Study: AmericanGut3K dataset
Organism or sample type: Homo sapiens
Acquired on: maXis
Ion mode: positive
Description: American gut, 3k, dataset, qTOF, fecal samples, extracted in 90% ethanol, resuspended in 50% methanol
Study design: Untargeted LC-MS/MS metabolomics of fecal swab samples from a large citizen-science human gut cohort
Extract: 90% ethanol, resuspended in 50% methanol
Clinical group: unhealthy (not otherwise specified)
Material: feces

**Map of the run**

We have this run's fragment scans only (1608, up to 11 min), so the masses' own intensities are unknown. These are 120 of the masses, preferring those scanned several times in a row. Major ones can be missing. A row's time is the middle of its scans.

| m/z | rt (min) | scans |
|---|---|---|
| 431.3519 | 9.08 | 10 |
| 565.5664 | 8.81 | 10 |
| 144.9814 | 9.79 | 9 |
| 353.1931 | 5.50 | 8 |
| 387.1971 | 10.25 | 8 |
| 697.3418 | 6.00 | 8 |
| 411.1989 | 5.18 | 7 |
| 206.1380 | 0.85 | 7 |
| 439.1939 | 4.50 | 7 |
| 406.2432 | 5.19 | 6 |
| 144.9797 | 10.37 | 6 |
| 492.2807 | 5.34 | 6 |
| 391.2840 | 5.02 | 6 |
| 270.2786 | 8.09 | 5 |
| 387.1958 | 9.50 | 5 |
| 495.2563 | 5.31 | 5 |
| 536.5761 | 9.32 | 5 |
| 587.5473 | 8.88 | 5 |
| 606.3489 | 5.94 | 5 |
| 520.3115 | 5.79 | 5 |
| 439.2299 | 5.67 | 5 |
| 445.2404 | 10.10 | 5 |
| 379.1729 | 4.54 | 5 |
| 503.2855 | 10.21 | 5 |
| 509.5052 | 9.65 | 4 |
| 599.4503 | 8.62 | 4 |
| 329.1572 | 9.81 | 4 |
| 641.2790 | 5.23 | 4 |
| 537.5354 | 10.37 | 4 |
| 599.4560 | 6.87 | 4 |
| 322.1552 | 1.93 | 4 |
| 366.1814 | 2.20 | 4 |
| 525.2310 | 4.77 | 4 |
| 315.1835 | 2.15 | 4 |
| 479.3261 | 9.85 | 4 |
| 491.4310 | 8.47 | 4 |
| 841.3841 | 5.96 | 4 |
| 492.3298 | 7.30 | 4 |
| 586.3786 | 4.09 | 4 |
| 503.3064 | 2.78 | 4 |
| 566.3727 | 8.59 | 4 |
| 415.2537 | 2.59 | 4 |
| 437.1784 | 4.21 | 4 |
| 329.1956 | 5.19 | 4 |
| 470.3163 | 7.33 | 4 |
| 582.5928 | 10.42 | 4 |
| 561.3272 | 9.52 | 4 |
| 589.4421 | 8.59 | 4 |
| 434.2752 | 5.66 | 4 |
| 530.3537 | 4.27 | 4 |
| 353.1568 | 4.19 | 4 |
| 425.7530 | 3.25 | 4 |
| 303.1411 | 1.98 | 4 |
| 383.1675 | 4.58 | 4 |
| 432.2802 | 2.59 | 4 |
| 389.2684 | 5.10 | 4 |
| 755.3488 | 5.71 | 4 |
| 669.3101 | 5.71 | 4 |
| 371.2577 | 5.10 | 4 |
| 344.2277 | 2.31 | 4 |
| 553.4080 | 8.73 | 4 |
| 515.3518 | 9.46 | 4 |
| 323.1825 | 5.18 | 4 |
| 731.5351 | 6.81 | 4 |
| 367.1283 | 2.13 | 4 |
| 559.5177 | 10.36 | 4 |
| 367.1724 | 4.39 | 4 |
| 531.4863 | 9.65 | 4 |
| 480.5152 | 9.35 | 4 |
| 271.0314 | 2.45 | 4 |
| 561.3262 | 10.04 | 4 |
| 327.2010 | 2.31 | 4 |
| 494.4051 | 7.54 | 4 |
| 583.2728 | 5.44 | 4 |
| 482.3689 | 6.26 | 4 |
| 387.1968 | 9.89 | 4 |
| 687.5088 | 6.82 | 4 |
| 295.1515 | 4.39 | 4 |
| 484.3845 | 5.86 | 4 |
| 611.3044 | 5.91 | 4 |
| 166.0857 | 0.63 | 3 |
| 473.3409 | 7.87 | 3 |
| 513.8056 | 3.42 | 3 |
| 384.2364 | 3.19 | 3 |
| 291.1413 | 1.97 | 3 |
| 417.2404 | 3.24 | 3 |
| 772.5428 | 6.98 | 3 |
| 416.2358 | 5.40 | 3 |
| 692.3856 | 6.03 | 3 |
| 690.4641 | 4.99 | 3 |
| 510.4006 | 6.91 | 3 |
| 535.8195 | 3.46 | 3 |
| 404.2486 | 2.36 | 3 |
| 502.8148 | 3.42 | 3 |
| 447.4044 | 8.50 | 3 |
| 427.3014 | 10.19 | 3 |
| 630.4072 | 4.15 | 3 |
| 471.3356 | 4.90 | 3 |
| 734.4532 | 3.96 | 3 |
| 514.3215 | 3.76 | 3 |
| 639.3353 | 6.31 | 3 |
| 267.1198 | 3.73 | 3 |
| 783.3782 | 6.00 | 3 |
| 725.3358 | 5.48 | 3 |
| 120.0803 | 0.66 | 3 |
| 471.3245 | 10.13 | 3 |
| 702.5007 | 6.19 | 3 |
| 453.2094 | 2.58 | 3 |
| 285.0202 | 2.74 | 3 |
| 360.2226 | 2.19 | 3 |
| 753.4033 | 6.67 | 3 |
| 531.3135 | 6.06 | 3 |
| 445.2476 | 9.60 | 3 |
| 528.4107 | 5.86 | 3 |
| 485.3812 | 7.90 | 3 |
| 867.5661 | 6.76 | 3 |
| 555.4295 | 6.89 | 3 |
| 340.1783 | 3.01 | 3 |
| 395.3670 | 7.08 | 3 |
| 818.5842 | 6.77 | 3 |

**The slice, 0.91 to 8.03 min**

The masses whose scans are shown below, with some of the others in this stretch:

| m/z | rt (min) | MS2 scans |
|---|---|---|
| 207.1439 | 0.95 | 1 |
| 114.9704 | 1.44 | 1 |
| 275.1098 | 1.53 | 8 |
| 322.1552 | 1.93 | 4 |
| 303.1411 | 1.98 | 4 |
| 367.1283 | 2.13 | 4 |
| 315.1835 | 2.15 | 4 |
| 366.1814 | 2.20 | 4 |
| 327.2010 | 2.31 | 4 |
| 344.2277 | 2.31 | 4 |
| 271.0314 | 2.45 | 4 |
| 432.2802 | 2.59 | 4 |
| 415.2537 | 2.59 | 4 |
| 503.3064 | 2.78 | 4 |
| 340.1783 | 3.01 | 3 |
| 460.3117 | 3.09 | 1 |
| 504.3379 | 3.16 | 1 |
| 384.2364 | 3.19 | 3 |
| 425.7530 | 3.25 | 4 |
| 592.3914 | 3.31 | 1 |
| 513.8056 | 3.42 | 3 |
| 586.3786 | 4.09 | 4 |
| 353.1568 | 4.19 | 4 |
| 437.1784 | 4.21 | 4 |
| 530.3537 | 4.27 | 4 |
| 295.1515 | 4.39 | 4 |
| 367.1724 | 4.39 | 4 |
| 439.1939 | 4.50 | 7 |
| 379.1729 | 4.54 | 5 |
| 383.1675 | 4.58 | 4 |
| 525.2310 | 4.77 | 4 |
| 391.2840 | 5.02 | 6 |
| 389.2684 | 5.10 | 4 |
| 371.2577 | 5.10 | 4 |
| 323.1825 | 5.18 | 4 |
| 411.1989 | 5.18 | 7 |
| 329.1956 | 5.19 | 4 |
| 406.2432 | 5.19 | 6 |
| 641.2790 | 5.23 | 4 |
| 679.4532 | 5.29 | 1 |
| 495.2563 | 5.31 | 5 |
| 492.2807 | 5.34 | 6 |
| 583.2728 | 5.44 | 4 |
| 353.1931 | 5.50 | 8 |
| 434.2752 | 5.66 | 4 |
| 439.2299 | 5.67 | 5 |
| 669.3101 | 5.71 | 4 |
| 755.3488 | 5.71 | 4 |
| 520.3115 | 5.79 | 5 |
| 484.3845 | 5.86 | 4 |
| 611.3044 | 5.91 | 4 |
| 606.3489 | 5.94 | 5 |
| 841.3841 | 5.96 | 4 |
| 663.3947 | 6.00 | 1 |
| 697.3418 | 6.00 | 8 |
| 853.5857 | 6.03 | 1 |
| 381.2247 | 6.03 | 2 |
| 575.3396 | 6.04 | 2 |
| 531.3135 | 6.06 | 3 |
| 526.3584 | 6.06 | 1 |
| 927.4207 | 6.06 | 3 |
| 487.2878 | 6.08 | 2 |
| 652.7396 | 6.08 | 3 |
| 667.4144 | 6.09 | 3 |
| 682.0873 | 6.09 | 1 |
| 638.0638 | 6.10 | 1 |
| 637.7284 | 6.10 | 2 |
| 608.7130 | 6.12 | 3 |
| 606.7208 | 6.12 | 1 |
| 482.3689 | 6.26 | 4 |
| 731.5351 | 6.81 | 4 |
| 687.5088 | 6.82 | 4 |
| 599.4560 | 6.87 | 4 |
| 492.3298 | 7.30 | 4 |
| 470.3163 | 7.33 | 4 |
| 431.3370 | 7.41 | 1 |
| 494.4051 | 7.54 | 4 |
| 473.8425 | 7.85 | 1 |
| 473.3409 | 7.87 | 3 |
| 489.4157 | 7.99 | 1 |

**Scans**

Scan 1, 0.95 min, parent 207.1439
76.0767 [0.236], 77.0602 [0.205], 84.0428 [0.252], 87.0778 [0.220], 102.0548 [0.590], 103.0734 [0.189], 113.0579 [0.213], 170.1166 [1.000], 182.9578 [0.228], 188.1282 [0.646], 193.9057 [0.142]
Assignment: Low-mass fragments fit 102.0548 C4H8NO2+. No confident formula. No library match.

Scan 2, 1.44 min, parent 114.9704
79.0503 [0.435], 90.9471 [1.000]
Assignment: Reads as inorganic or metal-containing ion. (p = 0.80)

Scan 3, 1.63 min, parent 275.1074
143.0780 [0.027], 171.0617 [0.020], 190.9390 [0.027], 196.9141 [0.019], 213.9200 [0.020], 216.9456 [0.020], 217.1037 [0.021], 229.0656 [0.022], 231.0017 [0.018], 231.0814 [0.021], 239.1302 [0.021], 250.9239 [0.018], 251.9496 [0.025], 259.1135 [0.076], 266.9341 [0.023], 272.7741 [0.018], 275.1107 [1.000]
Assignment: Losses from the precursor: HCl to 239.1302, C2H6O to 229.0656. No confident formula. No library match.

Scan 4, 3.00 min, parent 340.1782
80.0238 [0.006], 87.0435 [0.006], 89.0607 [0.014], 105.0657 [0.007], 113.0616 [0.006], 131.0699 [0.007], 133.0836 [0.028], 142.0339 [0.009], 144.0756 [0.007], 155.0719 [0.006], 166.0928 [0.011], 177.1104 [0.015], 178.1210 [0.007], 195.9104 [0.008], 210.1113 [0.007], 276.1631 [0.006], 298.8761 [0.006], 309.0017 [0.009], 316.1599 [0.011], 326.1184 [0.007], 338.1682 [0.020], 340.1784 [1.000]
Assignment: Losses from the precursor: CH2O2 + H2O to 276.1631. Low-mass fragments fit 144.0756 C5H10N3O2+, 87.0435 C4H7O2+, 80.0238 C3H2N3+. No confident formula. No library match.

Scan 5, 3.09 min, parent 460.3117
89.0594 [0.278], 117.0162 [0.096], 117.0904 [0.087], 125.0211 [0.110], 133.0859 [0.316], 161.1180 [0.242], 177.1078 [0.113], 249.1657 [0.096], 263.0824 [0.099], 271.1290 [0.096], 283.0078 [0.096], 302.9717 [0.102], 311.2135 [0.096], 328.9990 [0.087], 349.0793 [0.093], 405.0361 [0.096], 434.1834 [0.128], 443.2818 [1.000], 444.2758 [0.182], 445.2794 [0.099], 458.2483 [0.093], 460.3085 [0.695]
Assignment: Best ion formula, uncertain: C20H46NO10+. This scan alone may not settle the call. (p = 0.73).
Ranked candidates for C20H42O10 [M+NH4]+: PEG-10EO, CCOCCOCCOCCOCCOCCOCCOCCOCCOCCO: 0.30 | OCCOCCOCCOCCOCCCCOCCOCCOCCOCCO: 0.05 | not listed: 0.65
Peak assignments: 460.3085 = C20H46NO10+ (precursor) | 443.2818 = C20H43O10+ (NH3 lost) | 133.0859 = C6H13O3+ | 117.0904 = C6H13O2+ | 89.0594 = C4H9O2+

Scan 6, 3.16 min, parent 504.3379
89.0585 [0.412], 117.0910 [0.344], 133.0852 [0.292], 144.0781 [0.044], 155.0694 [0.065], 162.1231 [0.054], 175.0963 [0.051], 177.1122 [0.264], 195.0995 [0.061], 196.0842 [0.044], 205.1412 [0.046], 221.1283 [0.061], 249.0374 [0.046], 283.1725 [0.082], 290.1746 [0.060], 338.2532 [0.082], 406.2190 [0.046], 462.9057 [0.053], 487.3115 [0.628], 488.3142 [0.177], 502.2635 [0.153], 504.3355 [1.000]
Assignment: Losses from the precursor: NH3 to 487.3115. Low-mass fragments fit 162.1231 C6H16N3O2+, 117.0910 C6H13O2+, 89.0585 C4H9O2+. Commonly read as 89.0585 (polyethylene glycol unit), though other structures fit. No confident formula. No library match.

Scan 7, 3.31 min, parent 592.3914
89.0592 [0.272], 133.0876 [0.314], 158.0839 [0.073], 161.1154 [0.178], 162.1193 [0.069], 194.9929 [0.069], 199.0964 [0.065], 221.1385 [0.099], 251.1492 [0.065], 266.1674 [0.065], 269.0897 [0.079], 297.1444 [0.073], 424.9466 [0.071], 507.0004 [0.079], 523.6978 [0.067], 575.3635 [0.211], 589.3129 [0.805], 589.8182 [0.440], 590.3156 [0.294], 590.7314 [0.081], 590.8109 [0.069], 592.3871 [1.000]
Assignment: Losses from the precursor: NH3 to 575.3635. Low-mass fragments fit 89.0592 C4H9O2+. Commonly read as 89.0592 (polyethylene glycol unit), though other structures fit. No confident formula. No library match.

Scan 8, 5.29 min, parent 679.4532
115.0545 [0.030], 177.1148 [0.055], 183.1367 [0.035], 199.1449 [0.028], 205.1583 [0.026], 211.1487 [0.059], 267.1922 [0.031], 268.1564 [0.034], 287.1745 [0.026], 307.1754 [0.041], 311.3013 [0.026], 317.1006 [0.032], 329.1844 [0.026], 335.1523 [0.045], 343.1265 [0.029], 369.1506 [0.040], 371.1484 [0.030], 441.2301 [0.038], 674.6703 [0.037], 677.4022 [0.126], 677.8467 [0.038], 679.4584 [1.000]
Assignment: Low-mass fragments fit 115.0545 C9H7+. No confident formula. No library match.

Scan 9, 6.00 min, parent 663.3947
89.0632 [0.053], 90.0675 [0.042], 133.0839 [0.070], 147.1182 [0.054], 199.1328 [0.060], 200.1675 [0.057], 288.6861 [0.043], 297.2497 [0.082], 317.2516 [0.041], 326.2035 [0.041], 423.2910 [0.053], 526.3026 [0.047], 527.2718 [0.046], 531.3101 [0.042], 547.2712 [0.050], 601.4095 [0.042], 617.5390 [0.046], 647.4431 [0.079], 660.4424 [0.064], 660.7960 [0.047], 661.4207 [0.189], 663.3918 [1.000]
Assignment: Best ion formula, uncertain: C33H59O13+. This scan alone may not settle the call.

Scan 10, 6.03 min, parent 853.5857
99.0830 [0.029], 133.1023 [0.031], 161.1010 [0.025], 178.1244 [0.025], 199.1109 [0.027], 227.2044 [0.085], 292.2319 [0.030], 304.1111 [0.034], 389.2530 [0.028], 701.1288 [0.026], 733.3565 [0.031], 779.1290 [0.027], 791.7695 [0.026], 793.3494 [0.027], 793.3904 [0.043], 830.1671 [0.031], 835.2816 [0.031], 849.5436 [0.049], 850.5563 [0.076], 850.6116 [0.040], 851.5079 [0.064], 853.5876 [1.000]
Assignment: Composition C42H86NaO15+; not identified further. Another ion of the same compound would help confirm this.

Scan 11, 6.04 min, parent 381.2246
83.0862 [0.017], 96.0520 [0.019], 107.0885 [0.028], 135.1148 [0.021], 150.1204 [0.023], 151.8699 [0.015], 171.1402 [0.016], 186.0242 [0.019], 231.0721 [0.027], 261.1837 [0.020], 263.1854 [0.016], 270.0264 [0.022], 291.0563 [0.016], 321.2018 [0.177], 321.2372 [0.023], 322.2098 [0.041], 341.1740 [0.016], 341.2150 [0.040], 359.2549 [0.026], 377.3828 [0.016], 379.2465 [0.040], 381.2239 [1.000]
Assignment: Best ion formula, uncertain: C19H34NaO6+.

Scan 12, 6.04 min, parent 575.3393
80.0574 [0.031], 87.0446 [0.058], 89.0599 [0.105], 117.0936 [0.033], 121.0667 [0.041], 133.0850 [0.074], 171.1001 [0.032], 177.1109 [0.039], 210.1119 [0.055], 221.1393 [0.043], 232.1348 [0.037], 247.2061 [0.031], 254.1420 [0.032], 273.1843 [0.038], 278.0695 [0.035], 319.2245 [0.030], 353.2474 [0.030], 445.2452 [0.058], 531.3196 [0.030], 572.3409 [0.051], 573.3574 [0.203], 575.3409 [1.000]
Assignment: Best ion formula, uncertain: C29H51O11+. This scan alone may not settle the call.

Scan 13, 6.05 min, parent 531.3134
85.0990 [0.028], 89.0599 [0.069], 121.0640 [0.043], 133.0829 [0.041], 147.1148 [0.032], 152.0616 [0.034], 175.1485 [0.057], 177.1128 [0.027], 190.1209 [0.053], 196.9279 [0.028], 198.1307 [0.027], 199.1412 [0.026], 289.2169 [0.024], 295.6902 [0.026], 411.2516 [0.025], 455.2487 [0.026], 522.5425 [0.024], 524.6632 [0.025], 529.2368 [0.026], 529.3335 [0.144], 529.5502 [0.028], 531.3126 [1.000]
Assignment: Low-mass fragments fit 89.0599 C4H9O2+. Commonly read as 89.0599 (polyethylene glycol unit), though other structures fit. No confident formula. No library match.

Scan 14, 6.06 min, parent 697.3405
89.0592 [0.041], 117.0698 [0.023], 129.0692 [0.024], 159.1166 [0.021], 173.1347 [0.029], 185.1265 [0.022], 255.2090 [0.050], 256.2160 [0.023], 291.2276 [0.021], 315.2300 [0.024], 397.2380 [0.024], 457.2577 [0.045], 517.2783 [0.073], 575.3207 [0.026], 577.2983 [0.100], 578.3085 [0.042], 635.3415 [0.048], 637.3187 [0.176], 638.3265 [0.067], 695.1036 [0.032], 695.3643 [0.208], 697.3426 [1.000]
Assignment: Best ion formula, uncertain: C33H54NaO14+. This scan alone may not settle the call. (p = 0.81).
Peak assignments: 697.3426 = C33H54NaO14+ (precursor) | 637.3187 = C31H50NaO12+ (C2H4O2 lost) | 635.3415 = C32H52NaO11+ (CH2O3 lost) | 517.2783 = C27H42NaO8+ | 457.2577 = C25H38NaO6+ | 291.2276 = C17H32NaO2+ | 159.1166 = C12H15+ | 129.0692 = C10H9+ | 117.0698 = C9H9+ | 89.0592 = C4H9O2+

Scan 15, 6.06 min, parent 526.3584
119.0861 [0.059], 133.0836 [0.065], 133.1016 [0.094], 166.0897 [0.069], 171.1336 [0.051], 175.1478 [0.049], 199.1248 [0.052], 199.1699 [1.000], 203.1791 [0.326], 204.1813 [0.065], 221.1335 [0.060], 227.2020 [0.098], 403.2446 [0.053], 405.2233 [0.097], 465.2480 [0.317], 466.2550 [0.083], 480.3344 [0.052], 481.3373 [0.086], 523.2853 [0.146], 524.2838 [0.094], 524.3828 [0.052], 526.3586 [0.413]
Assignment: Best ion formula, uncertain: C25H52NO10+. (p = 0.69).
Ranked candidates for C25H48O10 [M+NH4]+: CCCCCCCCCC(=O)OCCOCCOCCOCCOCCOCCOCC(=O)OC: 0.36 | CCCCCCCCCC(=O)OCCOCCOCCOCCOCCOCCOCCC(=O)O: 0.20 | not listed: 0.44
Peak assignments: 526.3586 = C25H52NO10+ (precursor) | 481.3373 = C24H49O9+ (CH3NO lost) | 203.1791 = C15H23+ | 199.1699 = C12H23O2+ | 175.1478 = C13H19+ | 133.1016 = C10H13+ | 119.0861 = C9H11+

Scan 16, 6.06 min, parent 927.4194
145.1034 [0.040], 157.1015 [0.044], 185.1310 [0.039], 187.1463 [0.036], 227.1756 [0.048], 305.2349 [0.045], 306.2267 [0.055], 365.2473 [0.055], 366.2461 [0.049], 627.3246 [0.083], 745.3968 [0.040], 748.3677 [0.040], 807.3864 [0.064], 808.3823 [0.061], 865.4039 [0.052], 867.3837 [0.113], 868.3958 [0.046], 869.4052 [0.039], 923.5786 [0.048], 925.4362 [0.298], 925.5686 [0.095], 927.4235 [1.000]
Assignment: Low-mass fragments fit 157.1015 C12H13+. No confident formula. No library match.

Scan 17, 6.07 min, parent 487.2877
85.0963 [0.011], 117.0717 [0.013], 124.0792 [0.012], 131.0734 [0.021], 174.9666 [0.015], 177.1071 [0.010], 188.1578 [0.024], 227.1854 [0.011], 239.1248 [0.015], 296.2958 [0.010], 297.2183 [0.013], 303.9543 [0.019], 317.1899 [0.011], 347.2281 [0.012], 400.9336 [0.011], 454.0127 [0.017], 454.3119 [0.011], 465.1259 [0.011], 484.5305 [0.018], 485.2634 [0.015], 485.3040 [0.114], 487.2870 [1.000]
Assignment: No confident formula. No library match.

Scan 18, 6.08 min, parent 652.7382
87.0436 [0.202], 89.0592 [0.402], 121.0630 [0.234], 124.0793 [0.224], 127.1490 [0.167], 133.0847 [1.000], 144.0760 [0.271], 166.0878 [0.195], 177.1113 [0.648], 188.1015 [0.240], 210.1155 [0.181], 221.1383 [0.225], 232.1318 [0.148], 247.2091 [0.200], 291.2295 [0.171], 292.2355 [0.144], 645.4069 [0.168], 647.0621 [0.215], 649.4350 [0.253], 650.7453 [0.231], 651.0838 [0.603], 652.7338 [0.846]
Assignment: Low-mass fragments fit 144.0760 C5H10N3O2+, 89.0592 C4H9O2+, 87.0436 C4H7O2+. Commonly read as 89.0592 (polyethylene glycol unit), though other structures fit. No confident formula. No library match.

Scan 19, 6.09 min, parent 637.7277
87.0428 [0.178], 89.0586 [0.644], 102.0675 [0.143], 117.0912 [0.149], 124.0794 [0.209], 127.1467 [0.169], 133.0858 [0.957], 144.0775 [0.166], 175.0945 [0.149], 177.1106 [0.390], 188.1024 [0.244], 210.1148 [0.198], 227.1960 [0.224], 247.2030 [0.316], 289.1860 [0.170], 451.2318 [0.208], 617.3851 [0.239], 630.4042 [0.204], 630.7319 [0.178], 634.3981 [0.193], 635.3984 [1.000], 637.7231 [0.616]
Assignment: Low-mass fragments fit 117.0912 C6H13O2+, 89.0586 C4H9O2+. Commonly read as 89.0586 (polyethylene glycol unit), though other structures fit. No confident formula. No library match.

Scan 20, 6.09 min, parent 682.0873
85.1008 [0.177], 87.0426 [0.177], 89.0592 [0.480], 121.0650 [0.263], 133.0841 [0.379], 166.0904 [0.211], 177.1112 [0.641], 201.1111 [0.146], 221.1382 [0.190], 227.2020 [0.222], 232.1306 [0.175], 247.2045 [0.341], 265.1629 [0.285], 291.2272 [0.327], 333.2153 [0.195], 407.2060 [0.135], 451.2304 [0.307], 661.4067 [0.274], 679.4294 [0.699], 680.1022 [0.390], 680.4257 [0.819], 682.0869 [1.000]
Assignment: Low-mass fragments fit 121.0650 C8H9O+, 89.0592 C4H9O2+, 85.1008 C6H13+. Commonly read as 89.0592 (polyethylene glycol unit), though other structures fit. No confident formula. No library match.

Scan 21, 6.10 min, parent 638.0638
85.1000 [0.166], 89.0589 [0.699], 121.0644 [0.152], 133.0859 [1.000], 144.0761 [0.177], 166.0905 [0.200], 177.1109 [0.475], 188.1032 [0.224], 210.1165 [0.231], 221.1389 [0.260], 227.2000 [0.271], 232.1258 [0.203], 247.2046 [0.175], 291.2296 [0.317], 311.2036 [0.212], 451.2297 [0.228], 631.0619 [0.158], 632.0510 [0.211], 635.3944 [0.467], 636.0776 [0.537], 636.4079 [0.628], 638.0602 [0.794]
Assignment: Low-mass fragments fit 144.0761 C5H10N3O2+, 89.0589 C4H9O2+, 85.1000 C6H13+. Commonly read as 89.0589 (polyethylene glycol unit), though other structures fit. No confident formula. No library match.

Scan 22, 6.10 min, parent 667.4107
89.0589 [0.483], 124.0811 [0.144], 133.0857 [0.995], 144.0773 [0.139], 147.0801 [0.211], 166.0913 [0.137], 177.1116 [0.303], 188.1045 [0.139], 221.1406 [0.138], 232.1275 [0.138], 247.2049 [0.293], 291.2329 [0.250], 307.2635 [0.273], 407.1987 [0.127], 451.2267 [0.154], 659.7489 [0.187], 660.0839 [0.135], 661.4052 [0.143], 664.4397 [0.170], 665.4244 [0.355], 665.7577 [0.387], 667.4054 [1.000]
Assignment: Low-mass fragments fit 89.0589 C4H9O2+. Commonly read as 89.0589 (polyethylene glycol unit), though other structures fit. No confident formula. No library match.

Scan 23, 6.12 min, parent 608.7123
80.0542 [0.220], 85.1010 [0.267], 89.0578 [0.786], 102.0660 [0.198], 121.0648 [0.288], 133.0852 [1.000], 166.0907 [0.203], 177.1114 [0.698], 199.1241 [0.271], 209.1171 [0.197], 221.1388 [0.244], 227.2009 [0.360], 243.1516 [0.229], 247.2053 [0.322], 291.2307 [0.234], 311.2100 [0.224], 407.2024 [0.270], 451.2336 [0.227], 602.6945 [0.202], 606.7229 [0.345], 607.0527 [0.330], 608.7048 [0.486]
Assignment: Low-mass fragments fit 121.0648 C8H9O+, 85.1010 C6H13+. No confident formula. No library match.

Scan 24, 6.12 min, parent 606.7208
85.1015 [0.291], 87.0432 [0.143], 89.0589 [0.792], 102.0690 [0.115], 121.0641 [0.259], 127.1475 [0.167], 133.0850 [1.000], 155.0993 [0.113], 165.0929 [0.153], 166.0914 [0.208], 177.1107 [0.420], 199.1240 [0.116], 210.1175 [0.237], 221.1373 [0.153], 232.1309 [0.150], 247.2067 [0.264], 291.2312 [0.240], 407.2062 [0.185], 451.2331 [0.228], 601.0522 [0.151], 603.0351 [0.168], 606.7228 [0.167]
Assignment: Low-mass fragments fit 127.1475 C9H19+, 89.0589 C4H9O2+, 87.0432 C4H7O2+, 85.1015 C6H13+. Commonly read as 89.0589 (polyethylene glycol unit), though other structures fit. No confident formula. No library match.

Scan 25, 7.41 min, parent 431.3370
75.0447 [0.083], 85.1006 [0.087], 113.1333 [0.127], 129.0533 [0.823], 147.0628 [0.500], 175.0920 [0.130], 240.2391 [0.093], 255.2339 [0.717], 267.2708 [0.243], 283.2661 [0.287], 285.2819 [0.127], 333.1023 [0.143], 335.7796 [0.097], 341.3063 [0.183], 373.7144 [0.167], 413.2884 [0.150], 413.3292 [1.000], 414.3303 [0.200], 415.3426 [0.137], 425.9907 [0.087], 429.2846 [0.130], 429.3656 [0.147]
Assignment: Best ion formula, uncertain: C24H47O6+. This scan alone may not settle the call.

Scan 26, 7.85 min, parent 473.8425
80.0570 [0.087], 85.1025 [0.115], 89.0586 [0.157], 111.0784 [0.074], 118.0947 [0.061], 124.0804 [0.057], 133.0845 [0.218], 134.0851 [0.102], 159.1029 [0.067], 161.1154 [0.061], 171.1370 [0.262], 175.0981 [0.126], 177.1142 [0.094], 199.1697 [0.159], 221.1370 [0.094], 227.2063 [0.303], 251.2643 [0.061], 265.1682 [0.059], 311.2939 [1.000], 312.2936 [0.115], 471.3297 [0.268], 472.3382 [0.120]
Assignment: Low-mass fragments fit 89.0586 C4H9O2+. Commonly read as 89.0586 (polyethylene glycol unit), though other structures fit. No confident formula. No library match.

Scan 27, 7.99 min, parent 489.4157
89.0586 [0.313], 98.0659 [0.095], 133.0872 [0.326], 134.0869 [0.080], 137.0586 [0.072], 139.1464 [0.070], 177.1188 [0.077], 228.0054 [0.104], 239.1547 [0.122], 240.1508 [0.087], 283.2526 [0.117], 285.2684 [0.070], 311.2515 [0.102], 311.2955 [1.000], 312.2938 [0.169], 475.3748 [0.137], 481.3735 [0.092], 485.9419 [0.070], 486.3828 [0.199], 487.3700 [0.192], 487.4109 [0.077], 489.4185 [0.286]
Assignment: Best ion formula, uncertain: C28H57O6+.

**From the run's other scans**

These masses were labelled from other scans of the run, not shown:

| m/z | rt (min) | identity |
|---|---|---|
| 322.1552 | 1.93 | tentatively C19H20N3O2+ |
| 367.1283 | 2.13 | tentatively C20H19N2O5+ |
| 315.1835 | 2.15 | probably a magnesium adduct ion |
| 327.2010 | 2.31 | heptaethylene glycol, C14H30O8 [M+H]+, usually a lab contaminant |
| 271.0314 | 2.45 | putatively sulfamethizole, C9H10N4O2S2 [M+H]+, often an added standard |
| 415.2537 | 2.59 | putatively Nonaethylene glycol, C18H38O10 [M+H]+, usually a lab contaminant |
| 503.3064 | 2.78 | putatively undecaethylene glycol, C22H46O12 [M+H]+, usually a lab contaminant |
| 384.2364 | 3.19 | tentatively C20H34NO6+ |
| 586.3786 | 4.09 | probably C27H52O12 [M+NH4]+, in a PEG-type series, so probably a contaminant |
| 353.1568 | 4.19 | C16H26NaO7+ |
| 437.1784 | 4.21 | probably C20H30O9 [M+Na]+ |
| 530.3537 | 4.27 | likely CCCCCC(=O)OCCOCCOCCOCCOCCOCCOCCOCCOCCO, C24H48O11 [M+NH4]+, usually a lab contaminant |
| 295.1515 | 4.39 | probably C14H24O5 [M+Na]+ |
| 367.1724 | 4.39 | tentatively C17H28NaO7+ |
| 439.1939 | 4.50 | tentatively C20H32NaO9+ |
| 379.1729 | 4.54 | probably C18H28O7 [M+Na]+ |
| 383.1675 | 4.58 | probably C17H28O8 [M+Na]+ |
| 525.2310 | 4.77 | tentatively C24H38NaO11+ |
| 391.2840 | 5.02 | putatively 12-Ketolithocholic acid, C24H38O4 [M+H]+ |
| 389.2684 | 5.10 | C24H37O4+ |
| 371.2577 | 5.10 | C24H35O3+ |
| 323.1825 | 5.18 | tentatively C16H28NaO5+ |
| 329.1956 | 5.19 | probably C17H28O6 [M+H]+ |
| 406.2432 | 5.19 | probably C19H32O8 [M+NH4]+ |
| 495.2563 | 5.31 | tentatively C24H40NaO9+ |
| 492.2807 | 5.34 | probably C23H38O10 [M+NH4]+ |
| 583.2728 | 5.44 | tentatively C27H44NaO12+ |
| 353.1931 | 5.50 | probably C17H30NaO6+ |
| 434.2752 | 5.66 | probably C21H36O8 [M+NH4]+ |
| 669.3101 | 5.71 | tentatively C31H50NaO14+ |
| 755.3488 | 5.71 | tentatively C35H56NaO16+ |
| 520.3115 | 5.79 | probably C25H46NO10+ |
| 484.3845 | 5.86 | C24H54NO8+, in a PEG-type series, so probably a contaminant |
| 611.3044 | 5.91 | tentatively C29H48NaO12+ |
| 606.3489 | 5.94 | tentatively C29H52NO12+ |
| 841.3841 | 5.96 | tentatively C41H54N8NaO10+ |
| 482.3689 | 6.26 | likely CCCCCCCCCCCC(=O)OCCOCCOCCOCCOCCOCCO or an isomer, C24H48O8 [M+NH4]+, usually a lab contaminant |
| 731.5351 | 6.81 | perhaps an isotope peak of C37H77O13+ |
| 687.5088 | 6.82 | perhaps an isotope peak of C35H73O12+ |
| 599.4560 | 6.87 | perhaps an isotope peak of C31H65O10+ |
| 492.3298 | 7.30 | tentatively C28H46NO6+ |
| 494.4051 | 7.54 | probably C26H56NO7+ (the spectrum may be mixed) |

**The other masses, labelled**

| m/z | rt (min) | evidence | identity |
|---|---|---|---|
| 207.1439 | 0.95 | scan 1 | unknown |
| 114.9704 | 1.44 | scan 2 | probably an inorganic or metal-containing ion |
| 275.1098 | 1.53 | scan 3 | unknown |
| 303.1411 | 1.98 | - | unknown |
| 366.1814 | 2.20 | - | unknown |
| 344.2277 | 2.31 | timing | probably [M+NH4]+ of the molecule that gives 327.2010 (heptaethylene glycol), usually a lab contaminant |
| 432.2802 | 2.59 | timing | probably [M+NH4]+ of the molecule that gives 415.2537 (putatively Nonaethylene glycol), usually a lab contaminant |
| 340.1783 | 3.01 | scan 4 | unknown |
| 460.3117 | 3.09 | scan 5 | tentatively C20H46NO10+ |
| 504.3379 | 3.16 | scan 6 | unknown |
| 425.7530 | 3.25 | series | probably an ethoxylated polymer, in a series 44.026 Da apart in neutral mass |
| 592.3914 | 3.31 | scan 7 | unknown |
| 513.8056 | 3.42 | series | probably an ethoxylated polymer, in a series 44.026 Da apart in neutral mass |
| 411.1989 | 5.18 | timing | probably [M+Na]+ of the molecule that gives 406.2432 (C19H32O8) |
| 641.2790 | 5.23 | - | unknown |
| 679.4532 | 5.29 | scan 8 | unknown |
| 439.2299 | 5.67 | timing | probably [M+Na]+ of the molecule that gives 434.2752 (C21H36O8) |
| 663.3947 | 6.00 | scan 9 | tentatively C33H59O13+ |
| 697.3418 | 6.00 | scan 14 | tentatively C33H54NaO14+ |
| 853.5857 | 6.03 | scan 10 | probably C42H86NaO15+ |
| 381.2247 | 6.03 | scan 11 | tentatively C19H34NaO6+ |
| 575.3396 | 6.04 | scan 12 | tentatively C29H51O11+ |
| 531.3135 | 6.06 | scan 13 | unknown |
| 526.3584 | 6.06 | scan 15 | tentatively C25H52NO10+ |
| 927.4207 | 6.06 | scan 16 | unknown |
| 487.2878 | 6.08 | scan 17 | unknown |
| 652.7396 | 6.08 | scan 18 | unknown |
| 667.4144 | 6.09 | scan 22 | unknown |
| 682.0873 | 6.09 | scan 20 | unknown |
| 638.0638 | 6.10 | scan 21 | unknown |
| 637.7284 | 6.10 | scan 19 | unknown |
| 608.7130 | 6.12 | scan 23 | unknown |
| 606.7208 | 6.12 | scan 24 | unknown |
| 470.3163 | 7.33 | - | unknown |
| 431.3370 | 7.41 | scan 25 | tentatively C24H47O6+ |
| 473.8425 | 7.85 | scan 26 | unknown |
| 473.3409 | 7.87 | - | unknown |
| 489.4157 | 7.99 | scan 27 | tentatively C28H57O6+ |

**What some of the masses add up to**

- At 2.31 min, 2 masses probably come from one molecule, heptaethylene glycol (C14H30O8), usually a lab contaminant: 327.2010 [M+H]+ and 344.2277 [M+NH4]+.
- At 2.59 min, 2 masses probably come from one molecule, putatively Nonaethylene glycol (C18H38O10), usually a lab contaminant: 415.2537 [M+H]+ and 432.2802 [M+NH4]+.
- At 5.19 min, 2 masses probably come from one molecule, C19H32O8: 406.2432 [M+NH4]+ and 411.1989 [M+Na]+.
- At 5.66 min, 2 masses probably come from one molecule, C21H36O8: 434.2752 [M+NH4]+ and 439.2299 [M+Na]+.